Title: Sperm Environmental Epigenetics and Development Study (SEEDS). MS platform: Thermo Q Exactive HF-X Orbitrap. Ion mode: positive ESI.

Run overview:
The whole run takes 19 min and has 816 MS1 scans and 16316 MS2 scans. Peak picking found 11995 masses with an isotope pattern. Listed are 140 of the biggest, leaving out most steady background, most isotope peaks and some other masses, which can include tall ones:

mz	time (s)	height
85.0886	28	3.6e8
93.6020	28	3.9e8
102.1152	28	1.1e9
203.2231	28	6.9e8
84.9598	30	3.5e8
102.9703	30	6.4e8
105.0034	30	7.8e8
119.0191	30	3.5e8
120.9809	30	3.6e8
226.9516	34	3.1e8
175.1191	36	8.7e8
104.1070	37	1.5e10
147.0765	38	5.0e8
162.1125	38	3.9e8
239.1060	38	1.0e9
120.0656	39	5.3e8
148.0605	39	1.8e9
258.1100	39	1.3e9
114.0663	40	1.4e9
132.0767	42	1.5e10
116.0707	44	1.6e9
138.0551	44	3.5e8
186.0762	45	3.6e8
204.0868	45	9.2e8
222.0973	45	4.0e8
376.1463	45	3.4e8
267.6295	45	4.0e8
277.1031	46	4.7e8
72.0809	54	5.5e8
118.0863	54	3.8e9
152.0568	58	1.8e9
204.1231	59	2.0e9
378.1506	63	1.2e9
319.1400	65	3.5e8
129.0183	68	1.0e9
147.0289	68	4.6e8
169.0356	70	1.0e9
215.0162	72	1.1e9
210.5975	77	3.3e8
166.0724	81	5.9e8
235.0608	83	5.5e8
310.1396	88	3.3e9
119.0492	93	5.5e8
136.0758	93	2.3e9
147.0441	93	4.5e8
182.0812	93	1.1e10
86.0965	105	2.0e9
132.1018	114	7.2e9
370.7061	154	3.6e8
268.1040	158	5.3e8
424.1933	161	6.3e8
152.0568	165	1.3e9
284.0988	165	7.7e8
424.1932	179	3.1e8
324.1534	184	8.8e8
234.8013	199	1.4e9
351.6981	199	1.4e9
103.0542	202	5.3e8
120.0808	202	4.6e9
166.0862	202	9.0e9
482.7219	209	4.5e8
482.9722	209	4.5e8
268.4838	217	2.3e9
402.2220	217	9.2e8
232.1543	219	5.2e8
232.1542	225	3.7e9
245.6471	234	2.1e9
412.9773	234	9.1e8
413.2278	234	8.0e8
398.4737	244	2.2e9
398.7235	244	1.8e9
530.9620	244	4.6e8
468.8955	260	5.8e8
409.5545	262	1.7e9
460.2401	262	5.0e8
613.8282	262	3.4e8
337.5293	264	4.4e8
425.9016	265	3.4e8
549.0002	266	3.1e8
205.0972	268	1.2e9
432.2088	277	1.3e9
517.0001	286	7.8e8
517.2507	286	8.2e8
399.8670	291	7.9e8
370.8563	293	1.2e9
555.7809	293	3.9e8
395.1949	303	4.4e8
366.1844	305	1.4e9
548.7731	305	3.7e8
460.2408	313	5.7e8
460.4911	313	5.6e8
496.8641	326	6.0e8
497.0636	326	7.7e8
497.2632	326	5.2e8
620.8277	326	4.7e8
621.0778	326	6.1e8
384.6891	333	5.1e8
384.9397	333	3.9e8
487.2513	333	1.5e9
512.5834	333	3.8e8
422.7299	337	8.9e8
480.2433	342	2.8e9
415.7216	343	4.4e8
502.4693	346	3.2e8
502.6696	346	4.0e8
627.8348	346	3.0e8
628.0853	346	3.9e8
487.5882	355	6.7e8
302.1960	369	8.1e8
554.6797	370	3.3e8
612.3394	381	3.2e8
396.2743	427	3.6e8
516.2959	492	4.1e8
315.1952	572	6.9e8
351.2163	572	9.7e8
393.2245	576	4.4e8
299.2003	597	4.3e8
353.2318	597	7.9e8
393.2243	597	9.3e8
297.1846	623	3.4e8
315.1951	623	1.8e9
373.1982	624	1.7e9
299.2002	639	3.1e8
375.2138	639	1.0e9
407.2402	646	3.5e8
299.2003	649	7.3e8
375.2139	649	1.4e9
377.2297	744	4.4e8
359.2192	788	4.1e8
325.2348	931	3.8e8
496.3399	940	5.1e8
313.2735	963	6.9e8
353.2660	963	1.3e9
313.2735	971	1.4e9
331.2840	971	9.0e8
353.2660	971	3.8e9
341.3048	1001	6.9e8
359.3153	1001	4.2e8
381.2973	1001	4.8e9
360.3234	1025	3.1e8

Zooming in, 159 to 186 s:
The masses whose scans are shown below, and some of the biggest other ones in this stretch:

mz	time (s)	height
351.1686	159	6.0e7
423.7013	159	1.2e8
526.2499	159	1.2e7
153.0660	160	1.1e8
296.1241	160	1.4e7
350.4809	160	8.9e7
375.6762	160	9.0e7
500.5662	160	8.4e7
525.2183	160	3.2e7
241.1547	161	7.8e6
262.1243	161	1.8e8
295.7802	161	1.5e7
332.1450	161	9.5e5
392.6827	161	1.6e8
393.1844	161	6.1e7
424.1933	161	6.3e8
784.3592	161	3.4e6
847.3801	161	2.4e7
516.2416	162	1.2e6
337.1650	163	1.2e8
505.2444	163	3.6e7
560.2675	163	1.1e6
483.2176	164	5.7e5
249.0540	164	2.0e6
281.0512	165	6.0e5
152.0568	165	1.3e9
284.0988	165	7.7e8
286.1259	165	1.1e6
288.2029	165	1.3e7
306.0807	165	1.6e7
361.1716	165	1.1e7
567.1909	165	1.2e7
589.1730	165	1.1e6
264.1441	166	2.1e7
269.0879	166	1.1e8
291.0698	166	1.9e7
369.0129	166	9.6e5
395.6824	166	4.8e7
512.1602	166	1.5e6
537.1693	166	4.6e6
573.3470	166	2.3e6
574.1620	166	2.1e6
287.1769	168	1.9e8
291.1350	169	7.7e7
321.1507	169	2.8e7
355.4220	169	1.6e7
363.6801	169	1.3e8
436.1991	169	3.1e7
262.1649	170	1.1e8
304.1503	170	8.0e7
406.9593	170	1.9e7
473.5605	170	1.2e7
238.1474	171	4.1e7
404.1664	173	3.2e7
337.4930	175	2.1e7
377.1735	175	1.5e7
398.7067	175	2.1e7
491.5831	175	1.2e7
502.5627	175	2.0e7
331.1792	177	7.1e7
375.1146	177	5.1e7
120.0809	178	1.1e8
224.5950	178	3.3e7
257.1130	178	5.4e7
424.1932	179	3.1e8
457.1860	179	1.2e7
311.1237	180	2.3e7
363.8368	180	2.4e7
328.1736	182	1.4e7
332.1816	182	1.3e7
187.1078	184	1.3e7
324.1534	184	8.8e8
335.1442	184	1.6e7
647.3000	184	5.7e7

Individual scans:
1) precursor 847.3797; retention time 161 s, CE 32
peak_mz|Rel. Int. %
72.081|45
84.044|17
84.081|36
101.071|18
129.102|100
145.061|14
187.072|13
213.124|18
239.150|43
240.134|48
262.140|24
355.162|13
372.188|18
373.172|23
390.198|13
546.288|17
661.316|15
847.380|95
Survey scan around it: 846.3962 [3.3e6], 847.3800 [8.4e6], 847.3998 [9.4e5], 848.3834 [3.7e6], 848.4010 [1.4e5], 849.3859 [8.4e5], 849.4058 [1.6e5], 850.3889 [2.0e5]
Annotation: Ion C33H55N10O16+, likely [M+H]+ of C33H54N10O16; structure open. Estimated probability 0.85. Likely class: Carboxylic acids and derivatives.
Annotated peaks:
  72.081: C4H10N+
  84.044: C4H6NO+
  84.081: C5H10N+
  101.071: C4H9N2O+
  129.102: C6H13N2O+
  145.061: C5H9N2O3+
  187.072: C7H11N2O4+
  213.124: C10H17N2O3+
  239.150: C11H19N4O2+
  240.134: C11H18N3O3+
  262.140: C10H20N3O5+
  847.380: precursor

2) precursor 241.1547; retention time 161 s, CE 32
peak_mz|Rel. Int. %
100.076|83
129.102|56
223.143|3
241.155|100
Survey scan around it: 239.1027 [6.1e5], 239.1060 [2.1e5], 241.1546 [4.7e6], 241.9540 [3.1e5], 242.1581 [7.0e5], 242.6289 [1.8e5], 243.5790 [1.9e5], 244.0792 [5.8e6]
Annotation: Tentative composition C12H21N2O3+. Estimated probability 0.58.
Annotated peaks:
  100.076: C5H10NO+
  129.102: C6H13N2O+
  241.155: precursor

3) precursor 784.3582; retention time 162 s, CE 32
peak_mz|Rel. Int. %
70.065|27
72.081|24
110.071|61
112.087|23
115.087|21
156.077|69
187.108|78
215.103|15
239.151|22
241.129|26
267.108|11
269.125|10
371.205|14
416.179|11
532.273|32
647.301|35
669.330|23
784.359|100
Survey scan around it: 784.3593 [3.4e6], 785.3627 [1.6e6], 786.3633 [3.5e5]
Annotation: Ion C31H50N11O13+, likely [M+H]+ of C31H49N11O13; structure open. Estimated probability 0.91.
Annotated peaks:
  70.065: C4H8N+
  72.081: C4H10N+
  110.071: C5H8N3+
  112.087: C5H10N3+
  115.087: C5H11N2O+
  156.077: C6H10N3O2+
  187.108: C8H15N2O3+
  215.103: C9H15N2O4+
  239.151: C13H21NO3+•
  269.125: C11H17N4O4+
  647.301: C25H43N8O12+
  784.359: precursor
Chance of each structure for C31H49N11O13 [M+H]+:
  CC(C)C(NC(=O)C(N)CC(=O)O)C(=O)NC(CCCNC(=N)N)C(=O)NC(CCC(=O)O)C(=O)NC(CCC(=O)O)C(=O)NC(Cc1cnc[nH]1)C(=O)O (in silico), p=0.21
  something else, p=0.79

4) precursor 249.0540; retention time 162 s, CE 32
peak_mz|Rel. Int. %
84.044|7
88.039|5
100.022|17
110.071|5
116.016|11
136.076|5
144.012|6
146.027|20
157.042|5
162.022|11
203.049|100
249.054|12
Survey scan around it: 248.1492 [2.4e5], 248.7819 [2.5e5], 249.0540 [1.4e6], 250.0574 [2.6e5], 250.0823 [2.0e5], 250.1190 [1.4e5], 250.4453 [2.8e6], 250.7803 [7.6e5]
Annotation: Ion C8H13N2O5S+, likely [M+H]+ of C8H12N2O5S; structure open. Estimated probability 0.97. Likely class: Carboxylic acids and derivatives.
Annotated peaks:
  84.044: C4H6NO+
  88.039: C3H6NO2+
  100.022: C4H6NS+
  116.016: C4H6NOS+
  136.076: C8H10NO+
  144.012: C5H6NO2S+
  146.027: C5H8NO2S+
  157.042: C6H9N2OS+
  162.022: C5H8NO3S+
  203.049: C7H11N2O3S+
  249.054: precursor
Chance of each structure for C8H12N2O5S [M+H]+:
  CC1(C(=O)O)NC(C(=O)NCC(=O)O)CS1 (in silico), p=0.17
  O=C(O)CNC(=O)C1CSCC(C(=O)O)N1 (in silico), p=0.03
  something else, p=0.80

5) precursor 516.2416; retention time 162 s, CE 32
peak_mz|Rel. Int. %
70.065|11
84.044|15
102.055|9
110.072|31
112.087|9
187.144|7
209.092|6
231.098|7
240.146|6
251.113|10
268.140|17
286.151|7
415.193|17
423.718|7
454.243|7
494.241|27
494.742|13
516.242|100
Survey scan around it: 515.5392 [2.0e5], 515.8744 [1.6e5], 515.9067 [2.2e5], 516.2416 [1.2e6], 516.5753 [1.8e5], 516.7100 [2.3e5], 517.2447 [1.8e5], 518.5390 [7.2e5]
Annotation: Fragments with one fitting formula: 112.087 C5H10N3+, 110.072 C5H8N3+, 102.055 C4H8NO2+, 84.044 C4H6NO+, 70.065 C4H8N+. Commonly read as 110.072 (histidine immonium), 84.044 (glutamate or glutamine fragment), 70.065 (proline immonium), though other structures fit. No formula scored well. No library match.

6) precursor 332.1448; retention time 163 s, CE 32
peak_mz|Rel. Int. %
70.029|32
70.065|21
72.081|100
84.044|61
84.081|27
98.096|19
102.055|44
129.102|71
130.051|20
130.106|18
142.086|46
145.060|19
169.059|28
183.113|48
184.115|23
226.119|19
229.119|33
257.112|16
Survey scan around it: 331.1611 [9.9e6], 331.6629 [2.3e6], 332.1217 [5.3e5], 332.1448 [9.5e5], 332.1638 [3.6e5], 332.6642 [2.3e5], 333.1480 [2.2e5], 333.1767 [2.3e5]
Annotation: Tentative composition C13H22N3O7+. Estimated probability 0.51. The spectrum may be mixed.
Annotated peaks:
  70.029: C3H4NO+
  70.065: C4H8N+
  72.081: C4H10N+
  84.044: C4H6NO+
  84.081: C5H10N+
  98.096: C6H12N+
  102.055: C4H8NO2+
  129.102: C6H13N2O+
  130.051: C5H8NO3+
  142.086: C7H12NO2+
  145.060: C5H9N2O3+
  183.113: C9H15N2O2+
  226.119: C10H16N3O3+
  229.119: C10H17N2O4+

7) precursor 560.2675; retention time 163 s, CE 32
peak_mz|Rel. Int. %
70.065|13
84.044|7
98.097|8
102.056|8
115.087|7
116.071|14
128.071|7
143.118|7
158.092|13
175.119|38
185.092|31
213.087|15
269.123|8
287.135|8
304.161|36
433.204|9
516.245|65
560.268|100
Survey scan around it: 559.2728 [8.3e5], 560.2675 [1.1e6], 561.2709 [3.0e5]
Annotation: Fragments with one fitting formula: 158.092 C6H12N3O2+, 143.118 C7H15N2O+, 128.071 C6H10NO2+, 116.071 C5H10NO2+, 115.087 C5H11N2O+, 102.056 C4H8NO2+, 98.097 C6H12N+, 84.044 C4H6NO+, 70.065 C4H8N+. Commonly read as 70.065 (proline immonium), though other structures fit. No formula scored well. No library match.

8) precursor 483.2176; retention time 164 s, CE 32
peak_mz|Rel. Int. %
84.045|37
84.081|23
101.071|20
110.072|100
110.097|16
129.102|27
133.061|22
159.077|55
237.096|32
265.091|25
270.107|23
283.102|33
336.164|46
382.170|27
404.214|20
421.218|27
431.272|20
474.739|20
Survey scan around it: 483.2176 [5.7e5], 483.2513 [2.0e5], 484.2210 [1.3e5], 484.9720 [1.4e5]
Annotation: Ion C18H32N6NaO8+, likely [M+Na]+ of C18H32N6O8; structure open. Estimated probability 0.92. Likely class: Polypeptides. This ion alone may not settle the call.
Annotated peaks:
  84.045: C4H6NO+
  84.081: C5H10N+
  101.071: C4H9N2O+
  110.072: C5H8N3+
  110.097: C7H12N+
  129.102: C6H13N2O+
  133.061: C4H9N2O3+
  159.077: C6H11N2O3+
  283.102: C9H16N4NaO5+
  382.170: C14H25N5NaO6+
  404.214: C16H30N5O7+
  421.218: C17H30N6NaO5+

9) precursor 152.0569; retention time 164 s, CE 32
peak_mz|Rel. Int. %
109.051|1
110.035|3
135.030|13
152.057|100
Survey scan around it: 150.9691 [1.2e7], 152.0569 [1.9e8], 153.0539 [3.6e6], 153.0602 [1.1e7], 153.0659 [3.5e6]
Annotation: The ion is C5H6N5O+. Estimated probability 1.00. Likely class: Imidazopyrimidines.
Annotated peaks:
  109.051: C4H5N4+
  110.035: C4H4N3O+
  135.030: C5H3N4O+
  152.057: precursor

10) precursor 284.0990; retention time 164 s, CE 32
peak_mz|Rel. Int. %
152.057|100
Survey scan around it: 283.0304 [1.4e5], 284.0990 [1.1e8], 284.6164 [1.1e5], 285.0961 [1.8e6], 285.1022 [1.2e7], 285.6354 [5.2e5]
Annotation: Ion C10H14N5O5+, likely [M+H]+ of C10H13N5O5; structure open. Estimated probability 0.97. Likely class: Purine nucleosides.
Annotated peaks:
  152.057: C5H6N5O+
Chance of each structure for C10H13N5O5 [M+H]+:
  Guanosine, Nc1nc2c(ncn2C2OC(CO)C(O)C2O)c(=O)[nH]1, p=0.28
  Crotonoside, Nc1nc(O)nc2c1ncn2C1OC(CO)C(O)C1O, p=0.04
  something else, p=0.68

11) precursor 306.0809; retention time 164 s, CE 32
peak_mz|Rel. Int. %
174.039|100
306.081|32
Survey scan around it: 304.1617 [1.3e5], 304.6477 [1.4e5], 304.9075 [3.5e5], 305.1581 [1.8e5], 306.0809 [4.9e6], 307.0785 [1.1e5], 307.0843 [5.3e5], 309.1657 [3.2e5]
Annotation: Comes out with scan 10, and together they fit one molecule, C10H13N5O5, as [M+H]+ there and [M+Na]+ here. The ion is then C10H13N5NaO5+.
Annotated peaks:
  174.039: C5H5N5NaO+
  306.081: precursor

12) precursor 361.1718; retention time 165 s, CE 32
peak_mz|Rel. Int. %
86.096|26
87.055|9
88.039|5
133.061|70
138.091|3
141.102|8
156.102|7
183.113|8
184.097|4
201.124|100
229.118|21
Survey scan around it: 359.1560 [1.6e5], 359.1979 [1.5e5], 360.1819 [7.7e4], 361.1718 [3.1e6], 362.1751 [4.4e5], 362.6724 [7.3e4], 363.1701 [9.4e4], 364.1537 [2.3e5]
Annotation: Ion C14H25N4O7+, likely [M+H]+ of C14H24N4O7; structure open. Estimated probability 1.00.
Annotated peaks:
  86.096: C5H12N+
  87.055: C3H7N2O+
  88.039: C3H6NO2+
  133.061: C4H9N2O3+
  141.102: C7H13N2O+
  156.102: C8H14NO2+
  183.113: C9H15N2O2+
  201.124: C9H17N2O3+
  229.118: C10H17N2O4+
Chance of each structure for C14H24N4O7 [M+H]+:
  Asp-Leu-Asn, CC(C)CC(NC(=O)C(N)CC(=O)O)C(=O)NC(CC(N)=O)C(=O)O, p=0.15
  something else, p=0.85

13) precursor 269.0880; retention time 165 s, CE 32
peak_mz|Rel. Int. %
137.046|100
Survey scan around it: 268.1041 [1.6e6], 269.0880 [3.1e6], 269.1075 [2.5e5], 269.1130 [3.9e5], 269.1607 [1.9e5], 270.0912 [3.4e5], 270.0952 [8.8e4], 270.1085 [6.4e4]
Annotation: Tentatively Inosine, O=c1nc[nH]c2c1ncn2C1OC(CO)C(O)C1O (C10H12N4O5, [M+H]+). Estimated probability 0.60. Likely class: Purine nucleosides.
Annotated peaks:
  137.046: C5H5N4O+
Chance of each structure for C10H12N4O5 [M+H]+:
  Inosine, O=c1nc[nH]c2c1ncn2C1OC(CO)C(O)C1O, p=0.60
  Allopurinol riboside, OCC1OC(n2ncc3c(O)ncnc32)C(O)C1O, p=0.08
  something else, p=0.32

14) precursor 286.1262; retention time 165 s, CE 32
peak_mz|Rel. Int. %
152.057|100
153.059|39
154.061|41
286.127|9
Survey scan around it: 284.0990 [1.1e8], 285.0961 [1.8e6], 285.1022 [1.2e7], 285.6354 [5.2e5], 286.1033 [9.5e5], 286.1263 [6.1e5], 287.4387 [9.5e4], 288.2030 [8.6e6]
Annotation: The ion is C11H21NNaO6+. This ion alone may not settle the call. The spectrum may be mixed.

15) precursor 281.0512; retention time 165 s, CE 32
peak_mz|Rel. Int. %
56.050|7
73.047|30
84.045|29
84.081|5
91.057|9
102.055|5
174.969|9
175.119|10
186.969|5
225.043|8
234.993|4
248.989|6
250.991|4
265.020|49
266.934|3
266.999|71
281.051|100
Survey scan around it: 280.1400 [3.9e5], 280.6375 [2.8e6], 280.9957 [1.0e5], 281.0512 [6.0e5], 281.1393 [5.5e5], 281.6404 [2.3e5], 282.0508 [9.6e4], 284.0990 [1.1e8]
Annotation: Reads as siloxane background ion. Estimated probability 0.95. The spectrum may be mixed.

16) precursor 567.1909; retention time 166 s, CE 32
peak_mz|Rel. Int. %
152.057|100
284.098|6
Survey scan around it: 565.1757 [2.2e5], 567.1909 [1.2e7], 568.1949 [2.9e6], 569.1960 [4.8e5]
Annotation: Appears at about the same time as scan 10, and the two masses fit one molecule, C10H13N5O5, as [M+H]+ there and [2M+H]+ here. That would make the ion C20H27N10O10+.
Annotated peaks:
  152.057: C5H6N5O+

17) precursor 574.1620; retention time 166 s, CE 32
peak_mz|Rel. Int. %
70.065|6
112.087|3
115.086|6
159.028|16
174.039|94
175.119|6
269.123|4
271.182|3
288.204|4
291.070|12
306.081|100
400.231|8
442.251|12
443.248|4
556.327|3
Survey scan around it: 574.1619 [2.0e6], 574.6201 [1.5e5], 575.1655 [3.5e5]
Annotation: Fragments with one fitting formula: 115.086 C5H11N2O+, 70.065 C4H8N+. No formula scored well. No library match.

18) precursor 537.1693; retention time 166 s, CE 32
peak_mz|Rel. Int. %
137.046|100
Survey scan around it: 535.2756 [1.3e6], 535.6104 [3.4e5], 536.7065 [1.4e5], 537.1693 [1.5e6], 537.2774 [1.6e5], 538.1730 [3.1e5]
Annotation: Appears at about the same time as scan 13, and together they fit one molecule, C10H12N4O5, as [M+H]+ there and [2M+H]+ here. Tentatively Inosine, O=c1nc[nH]c2c1ncn2C1OC(CO)C(O)C1O (C10H12N4O5, [2M+H]+). This ion alone may not settle the call. Estimated probability 0.56.
Annotated peaks:
  137.046: C5H5N4O+

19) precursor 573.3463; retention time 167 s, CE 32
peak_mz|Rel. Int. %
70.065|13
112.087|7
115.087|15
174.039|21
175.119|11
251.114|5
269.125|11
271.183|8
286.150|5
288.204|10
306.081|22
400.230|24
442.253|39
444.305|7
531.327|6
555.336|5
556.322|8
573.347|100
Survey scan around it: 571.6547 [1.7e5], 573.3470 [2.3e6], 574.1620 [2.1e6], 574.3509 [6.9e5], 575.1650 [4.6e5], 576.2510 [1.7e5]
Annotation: Neutral losses: NH3 to 556.322, H2O to 555.336, C5H7NO3 to 444.305. Formula candidates: C31H49N4O4S+ 0.57. If right, neutral C31H48N4O4S, [M+H]+. Assuming C31H49N4O4S+: assigned product ions: 556.322 C31H46N3O4S+, 555.336 C31H47N4O3S+, 531.327 C30H47N2O4S+, 444.305 C26H42N3OS+, 442.253 C25H36N3O2S+, 400.230 C24H34NO2S+, 306.081 C15H16NO4S+, 271.183 C14H27N2OS+, 269.125 C11H17N4O4+, 251.114 C11H15N4O3+, 175.119 C6H15N4O2+, 115.087 C5H11N2O+, 112.087 C5H10N3+, 70.065 C4H8N+. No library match.

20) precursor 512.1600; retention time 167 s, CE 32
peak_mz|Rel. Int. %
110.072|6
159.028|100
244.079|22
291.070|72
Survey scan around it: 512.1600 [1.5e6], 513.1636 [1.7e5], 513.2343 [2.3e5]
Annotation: No formula scored well. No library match.

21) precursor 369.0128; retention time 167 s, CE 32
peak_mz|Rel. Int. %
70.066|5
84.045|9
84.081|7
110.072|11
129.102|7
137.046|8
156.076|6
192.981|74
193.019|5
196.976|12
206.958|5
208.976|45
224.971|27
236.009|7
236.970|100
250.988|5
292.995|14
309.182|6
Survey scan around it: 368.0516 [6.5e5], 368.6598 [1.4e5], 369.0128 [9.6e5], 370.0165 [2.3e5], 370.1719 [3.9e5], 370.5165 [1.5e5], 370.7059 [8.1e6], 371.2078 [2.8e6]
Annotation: Reads as inorganic or metal-containing ion. Estimated probability 0.80.

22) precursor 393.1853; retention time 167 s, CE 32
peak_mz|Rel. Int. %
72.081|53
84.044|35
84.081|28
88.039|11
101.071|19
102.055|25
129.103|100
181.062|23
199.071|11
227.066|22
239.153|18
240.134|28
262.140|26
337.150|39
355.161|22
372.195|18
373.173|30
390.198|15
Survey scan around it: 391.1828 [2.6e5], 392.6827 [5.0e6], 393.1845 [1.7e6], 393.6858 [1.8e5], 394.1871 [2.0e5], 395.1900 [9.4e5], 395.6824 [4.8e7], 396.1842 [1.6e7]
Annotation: Fragments with one fitting formula: 129.103 C6H13N2O+, 102.055 C4H8NO2+, 101.071 C4H9N2O+, 88.039 C3H6NO2+, 84.081 C5H10N+, 84.044 C4H6NO+, 72.081 C4H10N+. Commonly read as 84.081 (lysine or pipecolate immonium), 84.044 (glutamate or glutamine fragment), though other structures fit. No formula scored well. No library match. The spectrum may be mixed.

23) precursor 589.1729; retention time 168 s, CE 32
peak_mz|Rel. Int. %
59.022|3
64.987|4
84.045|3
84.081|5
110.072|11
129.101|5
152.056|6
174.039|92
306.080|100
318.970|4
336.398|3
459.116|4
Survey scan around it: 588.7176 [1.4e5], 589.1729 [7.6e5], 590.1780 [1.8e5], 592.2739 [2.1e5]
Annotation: Appears at about the same time as scan 10, and together they fit one molecule, C10H13N5O5, as [M+H]+ there and [2M+Na]+ here. That would make the ion C20H26N10NaO10+.
Annotated peaks:
  84.081: C5H10N+
  110.072: C5H8N3+
  174.039: C5H5N5NaO+

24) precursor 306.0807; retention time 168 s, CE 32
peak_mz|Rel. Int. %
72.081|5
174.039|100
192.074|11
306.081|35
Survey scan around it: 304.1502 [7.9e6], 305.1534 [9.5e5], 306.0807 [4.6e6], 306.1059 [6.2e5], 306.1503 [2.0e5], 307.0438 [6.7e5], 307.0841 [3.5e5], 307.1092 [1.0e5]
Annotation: Elutes with scan 10, and together they fit one molecule, C10H13N5O5, as [M+H]+ there and [M+Na]+ here. Tentatively Guanosine, Nc1nc2c(ncn2C2OC(CO)C(O)C2O)c(=O)[nH]1 or a related isomer (C10H13N5O5, [M+Na]+). Estimated probability 0.50.
Annotated peaks:
  72.081: C4H10N+
  174.039: C5H5N5NaO+
  192.074: C7H11N3NaO2+
  306.081: precursor
Chance of each structure for C10H13N5O5 [M+Na]+:
  Guanosine, Nc1nc2c(ncn2C2OC(CO)C(O)C2O)c(=O)[nH]1, p=0.27
  something else, p=0.73

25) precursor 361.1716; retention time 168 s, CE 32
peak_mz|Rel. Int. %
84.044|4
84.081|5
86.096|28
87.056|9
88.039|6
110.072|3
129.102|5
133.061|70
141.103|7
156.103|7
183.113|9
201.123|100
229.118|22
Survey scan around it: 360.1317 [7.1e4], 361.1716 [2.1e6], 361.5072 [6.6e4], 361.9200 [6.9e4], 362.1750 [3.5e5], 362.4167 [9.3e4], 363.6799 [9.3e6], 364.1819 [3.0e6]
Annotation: Ion C14H25N4O7+, likely [M+H]+ of C14H24N4O7; structure open. Estimated probability 1.00. Likely class: Polypeptides.
Annotated peaks:
  84.081: C5H10N+
  86.096: C5H12N+
  87.056: C3H7N2O+
  88.039: C3H6NO2+
  129.102: C6H13N2O+
  133.061: C4H9N2O3+
  141.103: C7H13N2O+
  183.113: C9H15N2O2+
  201.123: C9H17N2O3+
  229.118: C10H17N2O4+
Chance of each structure for C14H24N4O7 [M+H]+:
  Asp-Leu-Asn, CC(C)CC(NC(=O)C(N)CC(=O)O)C(=O)NC(CC(N)=O)C(=O)O, p=0.15
  something else, p=0.85

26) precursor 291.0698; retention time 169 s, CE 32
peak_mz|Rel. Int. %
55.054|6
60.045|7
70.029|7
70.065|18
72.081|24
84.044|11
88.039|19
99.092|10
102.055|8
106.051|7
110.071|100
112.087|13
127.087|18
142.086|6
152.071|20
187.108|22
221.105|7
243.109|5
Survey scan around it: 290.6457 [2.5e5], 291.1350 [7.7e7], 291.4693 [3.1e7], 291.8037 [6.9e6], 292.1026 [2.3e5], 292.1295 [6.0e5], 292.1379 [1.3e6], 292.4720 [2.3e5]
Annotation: Comes out with scan 13, and the two masses fit one molecule, C10H12N4O5, as [M+H]+ there and [M+Na]+ here. Tentatively Inosine, O=c1nc[nH]c2c1ncn2C1OC(CO)C(O)C1O (C10H12N4O5, [M+Na]+). This scan alone may not settle the call. Estimated probability 0.58. The spectrum may be mixed.
Annotated peaks:
  55.054: C4H7+
  60.045: C2H6NO+
  70.029: C3H4NO+
  70.065: C4H8N+
  72.081: C4H10N+
  84.044: C4H6NO+
  88.039: C3H6NO2+
  102.055: C4H8NO2+
  110.071: C5H8N3+
  112.087: C5H10N3+
  127.087: C6H11N2O+
  142.086: C7H12NO2+
  152.071: C8H10NO2+
Chance of each structure for C10H12N4O5 [M+Na]+:
  Inosine, O=c1nc[nH]c2c1ncn2C1OC(CO)C(O)C1O, p=0.58
  O=C1N=CN=C2C1C=NN2C1OC(CO)C(O)C1O, p=0.08
  2-(hydroxymethyl)-5-(7H-purin-6-yloxy)oxolane-3,4-diol, OCC1OC(Oc2ncnc3nc[nH]c23)C(O)C1O, p=0.03
  something else, p=0.31

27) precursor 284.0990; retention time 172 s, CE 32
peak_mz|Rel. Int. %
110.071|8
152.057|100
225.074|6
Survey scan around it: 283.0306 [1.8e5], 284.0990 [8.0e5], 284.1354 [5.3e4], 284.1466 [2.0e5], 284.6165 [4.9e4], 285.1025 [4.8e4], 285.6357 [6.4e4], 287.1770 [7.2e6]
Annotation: Comes out with scan 24, and the two masses fit one molecule, C10H13N5O5, as [M+Na]+ there and [M+H]+ here. Tentatively Guanosine, Nc1nc2c(ncn2C2OC(CO)C(O)C2O)c(=O)[nH]1 or a related isomer (C10H13N5O5, [M+H]+). Estimated probability 0.61. Likely class: Purine nucleosides.
Annotated peaks:
  110.071: C5H8N3+
  152.057: C5H6N5O+

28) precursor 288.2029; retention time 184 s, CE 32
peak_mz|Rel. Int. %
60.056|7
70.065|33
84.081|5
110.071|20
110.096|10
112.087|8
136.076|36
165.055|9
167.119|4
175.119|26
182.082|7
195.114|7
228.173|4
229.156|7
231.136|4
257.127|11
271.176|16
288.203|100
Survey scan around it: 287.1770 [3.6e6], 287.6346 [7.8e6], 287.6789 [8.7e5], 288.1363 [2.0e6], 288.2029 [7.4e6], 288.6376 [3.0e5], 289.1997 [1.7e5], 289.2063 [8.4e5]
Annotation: Tentatively CCC(C)C(NC(=O)C(N)CCCN=C(N)N)C(=O)O or a related isomer (C12H25N5O3, [M+H]+). Estimated probability 0.50. Likely class: Carboxylic acids and derivatives. The spectrum may be mixed.
Annotated peaks:
  70.065: C4H8N+
  84.081: C5H10N+
  110.071: C5H8N3+
  110.096: C7H12N+
  112.087: C5H10N3+
  136.076: C8H10NO+
  167.119: C9H15N2O+
  175.119: C6H15N4O2+
  229.156: C11H21N2O3+
  271.176: C12H23N4O3+
  288.203: precursor

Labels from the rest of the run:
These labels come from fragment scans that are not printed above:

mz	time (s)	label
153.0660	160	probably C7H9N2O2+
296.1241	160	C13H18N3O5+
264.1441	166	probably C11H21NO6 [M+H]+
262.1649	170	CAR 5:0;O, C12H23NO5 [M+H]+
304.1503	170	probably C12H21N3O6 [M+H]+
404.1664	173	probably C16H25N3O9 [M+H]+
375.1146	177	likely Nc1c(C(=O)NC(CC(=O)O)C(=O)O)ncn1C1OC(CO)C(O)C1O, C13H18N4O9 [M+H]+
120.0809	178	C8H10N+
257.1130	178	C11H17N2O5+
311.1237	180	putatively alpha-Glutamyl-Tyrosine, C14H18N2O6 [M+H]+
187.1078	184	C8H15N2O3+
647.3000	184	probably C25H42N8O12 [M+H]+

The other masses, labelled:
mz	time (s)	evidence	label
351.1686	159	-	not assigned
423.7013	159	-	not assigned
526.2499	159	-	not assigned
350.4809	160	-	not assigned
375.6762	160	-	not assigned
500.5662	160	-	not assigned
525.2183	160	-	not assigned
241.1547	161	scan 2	tentatively C12H21N2O3+
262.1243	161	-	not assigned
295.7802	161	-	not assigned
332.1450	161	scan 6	tentatively C13H22N3O7+ (the spectrum may be mixed)
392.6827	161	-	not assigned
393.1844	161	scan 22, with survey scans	probably an isotope peak of 392.6827
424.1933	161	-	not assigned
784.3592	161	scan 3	probably C31H49N11O13 [M+H]+
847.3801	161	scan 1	probably C33H54N10O16 [M+H]+
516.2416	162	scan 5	not assigned
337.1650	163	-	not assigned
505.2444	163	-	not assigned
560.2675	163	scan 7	not assigned
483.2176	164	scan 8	probably C18H32N6O8 [M+Na]+
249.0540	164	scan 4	probably C8H12N2O5S [M+H]+
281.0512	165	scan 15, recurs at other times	probably a siloxane background ion (perhaps background, or a peak's tail)
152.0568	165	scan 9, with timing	C5H6N5O+, probably an in-source fragment of the molecule that gives 284.0988 (tentatively Guanosine or an isomer)
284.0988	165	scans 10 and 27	tentatively Guanosine or an isomer, C10H13N5O5 [M+H]+
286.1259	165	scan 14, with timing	probably [M+Na]+ of the molecule that gives 264.1441 (C11H21NO6)
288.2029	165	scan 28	tentatively CCC(C)C(NC(=O)C(N)CCCN=C(N)N)C(=O)O or an isomer, C12H25N5O3 [M+H]+ (the spectrum may be mixed)
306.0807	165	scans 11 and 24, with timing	probably [M+Na]+ of the molecule that gives 284.0988 (tentatively Guanosine or an isomer)
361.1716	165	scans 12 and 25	probably C14H24N4O7 [M+H]+
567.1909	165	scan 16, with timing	probably [2M+H]+ of the molecule that gives 284.0988 (tentatively Guanosine or an isomer)
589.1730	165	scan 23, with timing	probably [2M+Na]+ of the molecule that gives 284.0988 (tentatively Guanosine or an isomer)
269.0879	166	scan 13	tentatively Inosine, C10H12N4O5 [M+H]+
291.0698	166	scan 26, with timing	probably [M+Na]+ of the molecule that gives 269.0879 (tentatively Inosine)
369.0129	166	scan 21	probably an inorganic or metal-containing ion
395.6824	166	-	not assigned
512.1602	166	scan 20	not assigned
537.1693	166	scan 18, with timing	probably [2M+H]+ of the molecule that gives 269.0879 (tentatively Inosine)
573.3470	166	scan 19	not assigned
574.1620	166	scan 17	not assigned
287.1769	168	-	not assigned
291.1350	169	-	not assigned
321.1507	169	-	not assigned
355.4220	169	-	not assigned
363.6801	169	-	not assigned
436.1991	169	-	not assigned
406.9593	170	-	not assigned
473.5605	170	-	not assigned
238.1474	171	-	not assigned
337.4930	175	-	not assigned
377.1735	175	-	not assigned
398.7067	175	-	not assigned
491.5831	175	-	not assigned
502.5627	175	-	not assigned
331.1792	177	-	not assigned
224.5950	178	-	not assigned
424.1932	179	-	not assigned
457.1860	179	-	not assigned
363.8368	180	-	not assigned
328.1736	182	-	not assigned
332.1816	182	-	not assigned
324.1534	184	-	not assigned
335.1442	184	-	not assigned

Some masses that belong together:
- At 165 s, 5 masses probably come from one molecule, tentatively Guanosine or an isomer (C10H13N5O5): 284.0988 [M+H]+, 306.0807 [M+Na]+, 567.1909 [2M+H]+, 589.1730 [2M+Na]+ and 152.0568 fragment.
- At 166 s, 3 masses probably come from one molecule, tentatively Inosine (C10H12N4O5): 269.0879 [M+H]+, 291.0698 [M+Na]+ and 537.1693 [2M+H]+.
- At 166 s, 2 masses probably come from one molecule, C11H21NO6: 264.1441 [M+H]+ and 286.1259 [M+Na]+.